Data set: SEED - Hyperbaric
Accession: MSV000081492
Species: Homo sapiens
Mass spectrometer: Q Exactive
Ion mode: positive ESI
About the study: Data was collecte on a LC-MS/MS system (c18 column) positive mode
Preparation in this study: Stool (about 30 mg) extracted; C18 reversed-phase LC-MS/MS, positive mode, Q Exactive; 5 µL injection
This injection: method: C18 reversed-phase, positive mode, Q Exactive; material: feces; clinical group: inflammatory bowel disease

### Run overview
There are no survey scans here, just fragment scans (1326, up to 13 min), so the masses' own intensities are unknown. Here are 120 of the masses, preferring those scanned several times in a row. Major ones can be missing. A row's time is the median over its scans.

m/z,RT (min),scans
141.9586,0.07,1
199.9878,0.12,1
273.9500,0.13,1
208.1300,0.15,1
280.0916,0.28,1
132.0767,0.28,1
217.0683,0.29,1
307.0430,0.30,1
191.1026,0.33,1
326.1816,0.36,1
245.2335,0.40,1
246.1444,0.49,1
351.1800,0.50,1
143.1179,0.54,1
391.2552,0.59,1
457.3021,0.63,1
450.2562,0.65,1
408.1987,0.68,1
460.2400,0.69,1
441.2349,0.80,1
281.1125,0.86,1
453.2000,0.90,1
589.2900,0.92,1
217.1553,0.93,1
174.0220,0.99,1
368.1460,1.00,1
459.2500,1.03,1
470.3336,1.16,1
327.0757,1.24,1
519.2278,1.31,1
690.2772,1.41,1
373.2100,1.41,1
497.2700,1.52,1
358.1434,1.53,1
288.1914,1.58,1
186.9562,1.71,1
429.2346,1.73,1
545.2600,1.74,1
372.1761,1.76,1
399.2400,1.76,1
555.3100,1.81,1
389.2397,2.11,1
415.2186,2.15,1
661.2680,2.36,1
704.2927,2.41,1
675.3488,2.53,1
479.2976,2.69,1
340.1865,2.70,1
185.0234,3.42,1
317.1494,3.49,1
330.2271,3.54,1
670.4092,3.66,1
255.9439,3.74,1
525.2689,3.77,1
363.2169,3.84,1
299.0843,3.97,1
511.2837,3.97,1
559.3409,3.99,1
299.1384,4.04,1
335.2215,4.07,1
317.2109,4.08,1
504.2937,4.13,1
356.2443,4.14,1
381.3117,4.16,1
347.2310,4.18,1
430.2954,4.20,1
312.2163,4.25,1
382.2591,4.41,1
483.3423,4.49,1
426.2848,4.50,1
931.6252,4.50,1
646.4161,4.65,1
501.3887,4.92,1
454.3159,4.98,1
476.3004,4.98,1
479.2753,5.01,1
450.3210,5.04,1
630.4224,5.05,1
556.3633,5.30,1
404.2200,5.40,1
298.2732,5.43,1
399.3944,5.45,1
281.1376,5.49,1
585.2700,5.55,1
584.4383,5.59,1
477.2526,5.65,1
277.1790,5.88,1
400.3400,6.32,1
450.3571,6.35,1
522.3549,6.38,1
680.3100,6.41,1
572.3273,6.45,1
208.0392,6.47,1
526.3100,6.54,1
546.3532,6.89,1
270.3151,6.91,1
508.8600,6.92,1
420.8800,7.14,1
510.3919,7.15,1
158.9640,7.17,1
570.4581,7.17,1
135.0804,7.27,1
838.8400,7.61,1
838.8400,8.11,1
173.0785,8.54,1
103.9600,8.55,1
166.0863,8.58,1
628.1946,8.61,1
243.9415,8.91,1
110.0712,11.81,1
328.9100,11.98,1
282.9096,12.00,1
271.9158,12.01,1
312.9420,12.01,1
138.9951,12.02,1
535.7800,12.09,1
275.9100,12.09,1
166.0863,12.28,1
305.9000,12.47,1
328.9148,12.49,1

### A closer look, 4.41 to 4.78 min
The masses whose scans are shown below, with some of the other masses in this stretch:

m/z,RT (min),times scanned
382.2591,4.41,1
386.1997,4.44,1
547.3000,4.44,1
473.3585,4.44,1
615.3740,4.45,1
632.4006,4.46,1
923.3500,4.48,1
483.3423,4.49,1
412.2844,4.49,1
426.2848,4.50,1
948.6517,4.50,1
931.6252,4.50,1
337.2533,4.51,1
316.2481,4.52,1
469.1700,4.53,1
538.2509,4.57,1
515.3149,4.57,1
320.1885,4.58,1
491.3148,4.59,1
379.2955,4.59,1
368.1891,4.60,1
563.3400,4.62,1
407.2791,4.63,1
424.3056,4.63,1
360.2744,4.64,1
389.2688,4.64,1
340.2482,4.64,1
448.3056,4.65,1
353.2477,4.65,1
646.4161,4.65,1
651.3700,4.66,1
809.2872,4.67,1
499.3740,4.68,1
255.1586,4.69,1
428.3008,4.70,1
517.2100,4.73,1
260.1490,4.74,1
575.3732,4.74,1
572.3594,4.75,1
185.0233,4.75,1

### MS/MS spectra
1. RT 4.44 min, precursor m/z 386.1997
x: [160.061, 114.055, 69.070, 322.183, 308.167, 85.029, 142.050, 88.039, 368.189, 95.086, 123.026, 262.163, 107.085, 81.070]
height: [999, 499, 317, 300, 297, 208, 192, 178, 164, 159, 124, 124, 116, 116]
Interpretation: Ion formula probably C19H32NO5S+.
Fragment ions: 69.070 = C5H9+; 81.070 = C6H9+; 85.029 = C4H5O2+; 88.039 = C3H6NO2+; 95.086 = C7H11+; 107.085 = C8H11+; 114.055 = C5H8NO2+; 123.026 = C7H7S+; 142.050 = C6H8NO3+; 160.061 = C6H10NO4+; 262.163 = C16H24NS+ (loss of C3H8O5); 308.167 = C17H26NO2S+ (loss of C2H6O3); 322.183 = C18H28NO2S+ (loss of CH2O2 + H2O); 368.189 = C19H30NO4S+ (loss of H2O)

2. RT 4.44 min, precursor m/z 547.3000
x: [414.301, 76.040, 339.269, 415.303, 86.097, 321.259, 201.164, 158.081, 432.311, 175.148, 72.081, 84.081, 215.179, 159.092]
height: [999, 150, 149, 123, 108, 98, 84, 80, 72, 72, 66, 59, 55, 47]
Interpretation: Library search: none. No formula scored well. Small ions: 158.081 C7H12NO3+, 86.097 C5H12N+, 84.081 C5H10N+, 76.040 C2H6NO2+, 72.081 C4H10N+.

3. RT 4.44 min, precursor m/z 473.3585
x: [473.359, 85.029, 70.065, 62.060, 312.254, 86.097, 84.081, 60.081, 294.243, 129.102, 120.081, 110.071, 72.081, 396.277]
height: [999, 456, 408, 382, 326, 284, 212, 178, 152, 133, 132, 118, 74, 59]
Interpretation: A weak lead: CAR 18:2;O2, C25H45NO6, [M+NH4]+.
Fragment ions: 60.081 = C3H10N+; 62.060 = C2H8NO+; 70.065 = C4H8N+; 72.081 = C4H10N+; 84.081 = C5H10N+; 85.029 = C4H5O2+; 86.097 = C5H12N+; 120.081 = C8H10N+; 129.102 = C6H13N2O+; 294.243 = C18H32NO2+ (loss of C7H17NO4); 312.254 = C18H34NO3+ (loss of C7H15NO3); 473.359 = precursor

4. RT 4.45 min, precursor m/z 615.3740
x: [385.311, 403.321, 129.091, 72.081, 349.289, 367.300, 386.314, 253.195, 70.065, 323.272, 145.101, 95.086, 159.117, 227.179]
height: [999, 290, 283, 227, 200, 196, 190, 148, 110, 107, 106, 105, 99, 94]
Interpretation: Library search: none. No formula scored well. Small ions: 159.117 C12H15+, 145.101 C11H13+, 129.091 C7H13O2+, 95.086 C7H11+, 72.081 C4H10N+, 70.065 C4H8N+.

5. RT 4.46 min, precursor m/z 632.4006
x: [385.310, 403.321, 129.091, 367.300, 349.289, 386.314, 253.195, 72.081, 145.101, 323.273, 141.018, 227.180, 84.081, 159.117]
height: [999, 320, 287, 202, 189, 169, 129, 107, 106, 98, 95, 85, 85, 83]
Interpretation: Ion C32H58NO11+, likely [M+NH4]+ of C32H54O11; structure open.

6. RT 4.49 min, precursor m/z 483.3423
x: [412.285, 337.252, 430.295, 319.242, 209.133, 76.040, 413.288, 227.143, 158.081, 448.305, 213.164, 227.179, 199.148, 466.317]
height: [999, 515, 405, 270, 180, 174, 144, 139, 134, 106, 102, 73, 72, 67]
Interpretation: Level 2: glycocholic acid | C26H43NO6 | [M+NH4]+ | CC(CCC(O)=NCC(=O)O)C1CCC2C3C(O)CC4CC(O)CCC4(C)C3CC(O)C12C. Class: Lipids and lipid-like molecules / Steroids and steroid derivatives.
Fragment ions: 76.040 = C2H6NO2+; 158.081 = C7H12NO3+ (*C(C)CCC(O)=NCC(=O)O); 199.148 = C15H19+; 209.133 = C16H17+; 213.164 = C16H21+; 227.143 = C16H19O+; 227.179 = C17H23+; 319.242 = C24H31+; 337.252 = C24H33O+; 412.285 = C26H38NO3+; 430.295 = C26H40NO4+ (loss of 2 H2O + NH3)

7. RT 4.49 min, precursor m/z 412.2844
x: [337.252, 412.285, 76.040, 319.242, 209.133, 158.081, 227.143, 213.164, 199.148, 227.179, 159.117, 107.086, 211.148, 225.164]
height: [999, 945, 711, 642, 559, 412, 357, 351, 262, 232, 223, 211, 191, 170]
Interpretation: Composition C26H38NO3+; not identified further. Likely class: Steroids and steroid derivatives.
Fragment ions: 76.040 = C2H6NO2+; 107.086 = C8H11+; 158.081 = C7H12NO3+; 159.117 = C12H15+; 199.148 = C15H19+; 209.133 = C16H17+; 211.148 = C16H19+; 213.164 = C16H21+ (loss of C10H17NO3); 225.164 = C17H21+ (loss of C9H17NO3); 227.143 = C16H19O+ (loss of C10H19NO2); 227.179 = C17H23+ (loss of C9H15NO3); 319.242 = C24H31+ (loss of C2H7NO3); 337.252 = C24H33O+ (loss of C2H5NO2); 412.285 = precursor

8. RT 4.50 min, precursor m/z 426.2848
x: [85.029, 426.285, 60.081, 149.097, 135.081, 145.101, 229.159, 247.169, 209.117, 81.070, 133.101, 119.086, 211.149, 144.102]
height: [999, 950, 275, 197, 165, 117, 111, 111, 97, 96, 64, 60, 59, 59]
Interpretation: Level 3: CAR 16:3;O2 | C23H39NO6 | [M+H]+.
Fragment ions: 60.081 = C3H10N+; 81.070 = C6H9+; 85.029 = C4H5O2+; 119.086 = C9H11+; 133.101 = C10H13+; 135.081 = C9H11O+; 144.102 = C7H14NO2+; 145.101 = C11H13+; 149.097 = C10H13O+; 209.117 = C12H17O3+; 211.149 = C16H19+; 229.159 = C16H21O+; 247.169 = C16H23O2+ (loss of C7H17NO4); 426.285 = precursor

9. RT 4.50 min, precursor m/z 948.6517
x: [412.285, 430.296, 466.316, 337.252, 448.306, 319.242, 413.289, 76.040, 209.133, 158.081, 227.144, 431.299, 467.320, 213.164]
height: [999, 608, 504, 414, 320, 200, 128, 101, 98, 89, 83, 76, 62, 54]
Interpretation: Appears at about the same time as scan 6, and together they fit one molecule, C26H43NO6, as [M+NH4]+ there and [2M+NH4]+ here. Tentatively glycocholic acid, CC(CCC(=O)NCC(=O)O)C1CCC2C3C(O)CC4CC(O)CCC4(C)C3CC(O)C12C (C26H43NO6, [2M+NH4]+). Likely class: Steroids and steroid derivatives. Another ion of the same compound would help confirm this.
Fragment ions: 76.040 = C2H6NO2+; 158.081 = C7H12NO3+; 209.133 = C16H17+; 213.164 = C16H21+; 227.144 = C16H19O+; 319.242 = C24H31+; 337.252 = C24H33O+; 412.285 = C26H38NO3+; 430.296 = C26H40NO4+; 448.306 = C26H42NO5+; 466.316 = C26H44NO6+

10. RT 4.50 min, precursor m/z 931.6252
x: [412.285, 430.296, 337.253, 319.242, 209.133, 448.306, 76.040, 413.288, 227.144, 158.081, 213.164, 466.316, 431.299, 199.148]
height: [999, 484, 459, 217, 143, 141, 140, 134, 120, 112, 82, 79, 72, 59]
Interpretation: Appears at about the same time as scan 6, and together they fit one molecule, C26H43NO6, as [M+NH4]+ there and [2M+H]+ here. That would make the ion C52H87N2O12+.
Fragment ions: 76.040 = C2H6NO2+; 158.081 = C7H12NO3+; 199.148 = C15H19+; 209.133 = C16H17+; 213.164 = C16H21+; 227.144 = C16H19O+; 319.242 = C24H31+; 337.253 = C24H33O+; 412.285 = C26H38NO3+; 430.296 = C26H40NO4+; 448.306 = C26H42NO5+; 466.316 = C26H44NO6+

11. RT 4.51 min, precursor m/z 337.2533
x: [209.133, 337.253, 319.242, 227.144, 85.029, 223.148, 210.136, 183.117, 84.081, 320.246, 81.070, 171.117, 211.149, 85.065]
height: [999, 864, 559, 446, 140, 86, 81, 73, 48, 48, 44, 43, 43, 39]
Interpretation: Ion formula probably C24H33O+. May be an in-source fragment.
Fragment ions: 81.070 = C6H9+; 171.117 = C13H15+ (loss of C11H18O); 183.117 = C14H15+ (loss of C10H18O); 209.133 = C16H17+ (loss of C8H16O); 211.149 = C16H19+ (loss of C8H14O); 223.148 = C17H19+ (loss of C7H14O); 227.144 = C16H19O+ (loss of C8H14); 319.242 = C24H31+ (loss of H2O); 337.253 = precursor

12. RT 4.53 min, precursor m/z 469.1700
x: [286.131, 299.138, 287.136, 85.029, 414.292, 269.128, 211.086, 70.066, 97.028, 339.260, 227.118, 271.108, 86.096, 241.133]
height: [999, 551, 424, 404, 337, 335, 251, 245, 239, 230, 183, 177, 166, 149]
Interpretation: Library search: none. No formula scored well. Small ions: 97.028 C5H5O2+, 86.096 C5H12N+, 85.029 C4H5O2+, 70.066 C4H8N+. Often a marker: 86.096 (leucine or isoleucine immonium), 70.066 (proline immonium); isomers are possible.

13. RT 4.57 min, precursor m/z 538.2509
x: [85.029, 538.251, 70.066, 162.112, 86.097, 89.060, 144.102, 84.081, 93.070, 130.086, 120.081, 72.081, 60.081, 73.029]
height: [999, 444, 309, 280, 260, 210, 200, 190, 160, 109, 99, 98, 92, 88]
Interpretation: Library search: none. No formula scored well. Small ions: 162.112 C7H16NO3+, 144.102 C7H14NO2+, 130.086 C6H12NO2+, 120.081 C8H10N+, 93.070 C7H9+, 89.060 C4H9O2+, 86.097 C5H12N+, 85.029 C4H5O2+, 84.081 C5H10N+, 73.029 C3H5O2+, 72.081 C4H10N+, 70.066 C4H8N+, 60.081 C3H10N+. Often a marker: 89.060 (polyethylene glycol unit), 86.097 (leucine or isoleucine immonium), 85.029 (the acylcarnitine marker); isomers are possible.

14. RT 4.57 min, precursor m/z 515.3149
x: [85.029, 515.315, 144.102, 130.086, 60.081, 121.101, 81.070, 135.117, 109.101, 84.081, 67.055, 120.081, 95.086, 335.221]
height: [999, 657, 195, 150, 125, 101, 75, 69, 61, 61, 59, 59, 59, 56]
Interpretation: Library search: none. Tentative formulas, best first: C26H47N2O6S+ 0.76. Under C26H47N2O6S+: fragments: 335.221 C20H31O4+, 144.102 C7H14NO2+, 135.117 C10H15+, 130.086 C6H12NO2+, 121.101 C9H13+, 120.081 C8H10N+, 109.101 C8H13+, 95.086 C7H11+, 85.029 C4H5O2+, 84.081 C5H10N+, 81.070 C6H9+, 67.055 C5H7+, 60.081 C3H10N+.

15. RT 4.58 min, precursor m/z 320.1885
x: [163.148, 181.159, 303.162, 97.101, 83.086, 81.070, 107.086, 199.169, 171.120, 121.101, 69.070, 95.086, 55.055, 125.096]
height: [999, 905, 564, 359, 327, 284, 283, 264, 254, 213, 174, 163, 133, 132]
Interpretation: Composition C15H30NO4S+; not identified further. Likely class: Carboxylic acids and derivatives.
Fragment ions: 55.055 = C4H7+; 69.070 = C5H9+; 81.070 = C6H9+; 83.086 = C6H11+; 95.086 = C7H11+; 97.101 = C7H13+; 107.086 = C8H11+; 121.101 = C9H13+; 125.096 = C8H13O+ (loss of C7H17NO3S); 163.148 = C12H19+; 171.120 = C10H19S+ (loss of C5H11NO4); 181.159 = C12H21O+ (loss of C3H9NO3S); 199.169 = C12H23O2+ (loss of C3H7NO2S); 303.162 = C15H27O4S+ (loss of NH3)

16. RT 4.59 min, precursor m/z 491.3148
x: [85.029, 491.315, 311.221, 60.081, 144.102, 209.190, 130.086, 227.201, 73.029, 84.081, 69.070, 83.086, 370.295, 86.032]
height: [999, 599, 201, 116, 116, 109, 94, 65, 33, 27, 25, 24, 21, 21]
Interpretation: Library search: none. Tentative formulas, best first: C24H47N2O6S+ 0.35. Small ions: 144.102 C7H14NO2+, 130.086 C6H12NO2+, 85.029 C4H5O2+, 60.081 C3H10N+. Often a marker: 85.029 (the acylcarnitine marker); isomers are possible.

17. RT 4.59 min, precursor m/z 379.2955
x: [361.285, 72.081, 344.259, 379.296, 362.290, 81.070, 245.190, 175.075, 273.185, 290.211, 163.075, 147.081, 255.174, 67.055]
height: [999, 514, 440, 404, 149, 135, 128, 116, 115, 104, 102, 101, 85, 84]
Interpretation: Ion C22H39N2O3+, likely [M+H]+ of C22H38N2O3; structure open.
Fragment ions: 67.055 = C5H7+; 72.081 = C4H10N+; 81.070 = C6H9+; 147.081 = C10H11O+; 163.075 = C10H11O2+; 175.075 = C11H11O2+; 245.190 = C17H25O+ (loss of C5H14N2O2); 290.211 = C18H28NO2+ (loss of C4H11NO); 344.259 = C22H34NO2+ (loss of H2O + NH3); 361.285 = C22H37N2O2+ (loss of H2O); 379.296 = precursor

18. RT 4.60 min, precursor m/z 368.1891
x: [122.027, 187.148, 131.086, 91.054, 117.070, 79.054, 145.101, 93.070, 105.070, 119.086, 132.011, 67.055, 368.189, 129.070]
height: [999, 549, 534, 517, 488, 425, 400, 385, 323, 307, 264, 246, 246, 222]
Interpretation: Ion C19H30NO4S+, likely [M+H]+ of C19H29NO4S; structure open.
Fragment ions: 67.055 = C5H7+; 79.054 = C6H7+; 91.054 = C7H7+; 93.070 = C7H9+; 105.070 = C8H9+; 117.070 = C9H9+; 119.086 = C9H11+; 122.027 = C3H8NO2S+; 129.070 = C10H9+; 131.086 = C10H11+; 132.011 = C4H6NO2S+; 145.101 = C11H13+; 187.148 = C14H19+ (loss of C5H11NO4S); 368.189 = precursor

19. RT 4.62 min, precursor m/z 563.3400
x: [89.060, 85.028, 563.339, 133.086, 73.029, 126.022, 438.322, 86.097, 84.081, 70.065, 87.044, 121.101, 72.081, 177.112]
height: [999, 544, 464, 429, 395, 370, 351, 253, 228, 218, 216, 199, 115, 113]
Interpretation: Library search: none. No formula scored well. Small ions: 133.086 C6H13O3+, 121.101 C9H13+, 89.060 C4H9O2+, 87.044 C4H7O2+, 86.097 C5H12N+, 85.028 C4H5O2+, 84.081 C5H10N+, 73.029 C3H5O2+, 72.081 C4H10N+, 70.065 C4H8N+. Often a marker: 133.086 (polyethylene glycol unit), 89.060 (polyethylene glycol unit), 86.097 (leucine or isoleucine immonium); isomers are possible.

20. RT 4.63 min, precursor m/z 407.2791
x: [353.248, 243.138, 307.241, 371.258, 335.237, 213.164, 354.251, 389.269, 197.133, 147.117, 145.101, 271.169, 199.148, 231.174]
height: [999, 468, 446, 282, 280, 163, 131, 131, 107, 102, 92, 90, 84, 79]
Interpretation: C24H38O5, seen as [M+H]+. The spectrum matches 3-alpha-7-beta-12-keto, CC(CCC(=O)O)C1CCC2C3C(O)CC4CC(O)CCC4(C)C3CC(=O)C12C (MSI level 2). Class: Lipids and lipid-like molecules > Steroids and steroid derivatives.
Fragment ions: 145.101 = C11H13+; 147.117 = C11H15+; 197.133 = C15H17+; 199.148 = C15H19+; 213.164 = C16H21+ (loss of C8H18O5); 231.174 = C16H23O+ (loss of C8H16O4); 307.241 = C23H31+; 335.237 = C24H31O+; 353.248 = C24H33O2+ (loss of 3 H2O); 371.258 = C24H35O3+ (loss of 2 H2O); 389.269 = C24H37O4+ (loss of H2O)

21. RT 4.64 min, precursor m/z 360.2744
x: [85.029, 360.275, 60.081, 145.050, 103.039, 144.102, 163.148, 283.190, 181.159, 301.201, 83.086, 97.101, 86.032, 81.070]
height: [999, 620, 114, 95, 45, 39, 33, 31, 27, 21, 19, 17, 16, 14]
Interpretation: Lipid: CAR 12:0;O (C19H37NO5, [M+H]+).
Fragment ions: 60.081 = C3H10N+; 85.029 = C4H5O2+; 103.039 = C4H7O3+; 145.050 = C6H9O4+; 360.275 = precursor

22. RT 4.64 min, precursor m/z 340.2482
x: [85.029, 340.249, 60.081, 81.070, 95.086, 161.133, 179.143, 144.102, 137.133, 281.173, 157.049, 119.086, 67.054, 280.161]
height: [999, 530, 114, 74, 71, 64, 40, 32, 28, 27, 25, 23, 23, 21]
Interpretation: CAR 12:2, C19H33NO4, [M+H]+; acylcarnitine by its class-specific fragments.
Fragment ions: 60.081 = C3H10N+; 81.070 = C6H9+; 85.029 = C4H5O2+; 95.086 = C7H11+; 161.133 = C12H17+ (loss of C7H17NO4); 340.249 = precursor

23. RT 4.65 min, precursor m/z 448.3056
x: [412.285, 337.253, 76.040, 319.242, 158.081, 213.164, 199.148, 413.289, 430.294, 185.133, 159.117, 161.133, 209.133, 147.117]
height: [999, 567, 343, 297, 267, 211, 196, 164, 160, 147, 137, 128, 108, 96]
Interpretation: Level 2: glycocholic acid | C26H43NO6 | [M+H-H2O]+ | CC(CCC(O)=NCC(=O)O)C1CCC2C3C(O)CC4CC(O)CCC4(C)C3CC(O)C12C. Belongs to Lipids and lipid-like molecules > Steroids and steroid derivatives.
Fragment ions: 76.040 = C2H6NO2+; 147.117 = C11H15+; 158.081 = C7H12NO3+ (*C(C)CCC(O)=NCC(=O)O); 159.117 = C12H15+; 161.133 = C12H17+; 185.133 = C14H17+; 199.148 = C15H19+; 209.133 = C16H17+; 213.164 = C16H21+; 319.242 = C24H31+; 337.253 = C24H33O+; 412.285 = C26H38NO3+ (loss of 2 H2O); 430.294 = C26H40NO4+ (loss of H2O)

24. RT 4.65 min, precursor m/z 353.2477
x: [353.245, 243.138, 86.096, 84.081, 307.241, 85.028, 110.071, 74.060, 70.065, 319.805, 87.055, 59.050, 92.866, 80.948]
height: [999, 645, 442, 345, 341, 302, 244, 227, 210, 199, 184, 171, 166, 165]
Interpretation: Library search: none. No formula scored well. Small ions: 110.071 C5H8N3+, 87.055 C3H7N2O+, 86.096 C5H12N+, 85.028 C4H5O2+, 84.081 C5H10N+, 74.060 C3H8NO+, 70.065 C4H8N+, 59.050 C3H7O+. Often a marker: 110.071 (histidine immonium), 86.096 (leucine or isoleucine immonium), 84.081 (lysine or pipecolate immonium); isomers are possible.

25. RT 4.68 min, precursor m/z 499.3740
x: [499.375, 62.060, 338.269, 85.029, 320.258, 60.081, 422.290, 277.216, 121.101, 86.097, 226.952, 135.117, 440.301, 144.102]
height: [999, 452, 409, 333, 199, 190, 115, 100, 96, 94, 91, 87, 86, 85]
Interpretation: Ion C27H51N2O6+, likely [M+H]+ of C27H50N2O6; structure open. Likely class: Fatty Acyls.
Fragment ions: 60.081 = C3H10N+; 62.060 = C2H8NO+; 85.029 = C4H5O2+; 86.097 = C5H12N+; 121.101 = C9H13+; 135.117 = C10H15+; 144.102 = C7H14NO2+; 277.216 = C18H29O2+; 320.258 = C20H34NO2+ (loss of C7H17NO4); 338.269 = C20H36NO3+ (loss of C7H15NO3); 422.290 = C24H40NO5+; 440.301 = C24H42NO6+ (loss of C3H9N); 499.375 = precursor

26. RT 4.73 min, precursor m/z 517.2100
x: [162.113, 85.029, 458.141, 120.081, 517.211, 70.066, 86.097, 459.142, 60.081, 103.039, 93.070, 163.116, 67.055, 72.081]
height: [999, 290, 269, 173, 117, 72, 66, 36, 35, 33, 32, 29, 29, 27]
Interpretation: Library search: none. No formula scored well. Small ions: 162.113 C7H16NO3+, 120.081 C8H10N+, 86.097 C5H12N+, 85.029 C4H5O2+, 70.066 C4H8N+. Often a marker: 120.081 (phenylalanine immonium), 85.029 (the acylcarnitine marker); isomers are possible.

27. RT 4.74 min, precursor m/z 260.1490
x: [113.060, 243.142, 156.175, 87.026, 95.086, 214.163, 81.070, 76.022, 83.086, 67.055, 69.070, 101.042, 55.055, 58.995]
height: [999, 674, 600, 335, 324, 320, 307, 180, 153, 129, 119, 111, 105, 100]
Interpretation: Ion formula probably C12H22NO5+.
Fragment ions: 55.055 = C4H7+; 67.055 = C5H7+ (loss of C7H15NO5); 69.070 = C5H9+ (loss of C7H13NO5); 81.070 = C6H9+ (loss of C6H13NO5); 83.086 = C6H11+ (loss of C6H11NO5); 95.086 = C7H11+ (loss of C5H11NO5); 113.060 = C6H9O2+ (loss of C6H13NO3)

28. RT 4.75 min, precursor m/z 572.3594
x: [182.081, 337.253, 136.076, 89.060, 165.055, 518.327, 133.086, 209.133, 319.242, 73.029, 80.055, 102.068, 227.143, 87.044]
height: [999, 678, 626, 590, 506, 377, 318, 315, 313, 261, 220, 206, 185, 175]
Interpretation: Formula C33H49NO7, ion [M+H]+. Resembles Tyr-CA (CC(CCC(=O)NC(Cc1ccc(O)cc1)C(=O)O)C1CCC2C3C(O)CC4CC(O)CCC4(C)C3CC(O)C12C) but not peak for peak; possibly an isomer.
Fragment ions: 136.076 = C8H10NO+; 165.055 = C9H9O3+; 182.081 = C9H12NO3+; 209.133 = C16H17+; 227.143 = C16H19O+; 319.242 = C24H31+; 337.253 = C24H33O+; 518.327 = C33H44NO4+ (loss of 3 H2O)

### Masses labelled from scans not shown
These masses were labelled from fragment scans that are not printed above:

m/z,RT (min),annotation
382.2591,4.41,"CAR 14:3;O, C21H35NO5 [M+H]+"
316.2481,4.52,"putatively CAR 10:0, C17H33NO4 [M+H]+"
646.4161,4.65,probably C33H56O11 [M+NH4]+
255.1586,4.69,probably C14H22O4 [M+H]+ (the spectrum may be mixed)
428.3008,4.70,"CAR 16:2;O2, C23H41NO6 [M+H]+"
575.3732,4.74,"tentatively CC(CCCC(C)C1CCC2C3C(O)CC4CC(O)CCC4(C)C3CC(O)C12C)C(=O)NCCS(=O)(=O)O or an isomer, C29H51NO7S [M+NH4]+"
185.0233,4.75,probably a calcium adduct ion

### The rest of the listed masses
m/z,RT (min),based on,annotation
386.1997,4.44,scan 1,tentatively C19H32NO5S+
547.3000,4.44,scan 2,no label
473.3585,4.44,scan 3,"tentatively CAR 18:2;O2, C25H45NO6 [M+NH4]+"
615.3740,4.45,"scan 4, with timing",probably [M+H]+ of the molecule that gives 632.4006 (C32H54O11)
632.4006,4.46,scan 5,probably C32H54O11 [M+NH4]+
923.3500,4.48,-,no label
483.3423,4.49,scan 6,"putatively glycocholic acid, C26H43NO6 [M+NH4]+"
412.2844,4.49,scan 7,C26H38NO3+
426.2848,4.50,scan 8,"CAR 16:3;O2, C23H39NO6 [M+H]+"
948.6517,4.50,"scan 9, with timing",probably [2M+NH4]+ of the molecule that gives 483.3423 (putatively glycocholic acid)
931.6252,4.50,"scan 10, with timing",probably [2M+H]+ of the molecule that gives 483.3423 (putatively glycocholic acid)
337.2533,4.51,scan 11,tentatively C24H33O+
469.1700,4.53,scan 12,no label
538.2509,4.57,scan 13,no label
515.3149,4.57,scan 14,no label
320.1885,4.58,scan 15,C15H30NO4S+
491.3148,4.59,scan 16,no label
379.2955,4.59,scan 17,probably C22H38N2O3 [M+H]+
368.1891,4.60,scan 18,probably C19H29NO4S [M+H]+
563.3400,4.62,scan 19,no label
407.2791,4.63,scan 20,"putatively 3-alpha-7-beta-12-keto, C24H38O5 [M+H]+"
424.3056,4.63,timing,probably [M+NH4]+ of the molecule that gives 407.2791 (putatively 3-alpha-7-beta-12-keto)
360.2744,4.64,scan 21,"CAR 12:0;O, C19H37NO5 [M+H]+"
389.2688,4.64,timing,probably [M+H-H2O]+ of the molecule that gives 407.2791 (putatively 3-alpha-7-beta-12-keto)
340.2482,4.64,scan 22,"CAR 12:2, C19H33NO4 [M+H]+"
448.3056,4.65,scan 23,"putatively glycocholic acid, C26H43NO6 [M+H-H2O]+"
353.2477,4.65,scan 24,no label
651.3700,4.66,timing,probably [M+Na]+ of the molecule that gives 646.4161 (C33H56O11)
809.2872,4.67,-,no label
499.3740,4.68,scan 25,probably C27H50N2O6 [M+H]+
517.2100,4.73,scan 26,no label
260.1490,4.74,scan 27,tentatively C12H22NO5+
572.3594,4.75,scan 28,"tentatively Tyr-CA or an isomer, C33H49NO7 [M+H]+"

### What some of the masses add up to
- At 4.46 min, 2 masses probably come from one molecule, C32H54O11: 632.4006 [M+NH4]+ and 615.3740 [M+H]+.
- At 4.49 min, 3 masses probably come from one molecule, putatively glycocholic acid (C26H43NO6): 483.3423 [M+NH4]+, 931.6252 [2M+H]+ and 948.6517 [2M+NH4]+.
- At 4.63 min, 3 masses probably come from one molecule, putatively 3-alpha-7-beta-12-keto (C24H38O5): 407.2791 [M+H]+, 424.3056 [M+NH4]+ and 389.2688 [M+H-H2O]+.
- At 4.65 min, 2 masses probably come from one molecule, C33H56O11: 646.4161 [M+NH4]+ and 651.3700 [M+Na]+.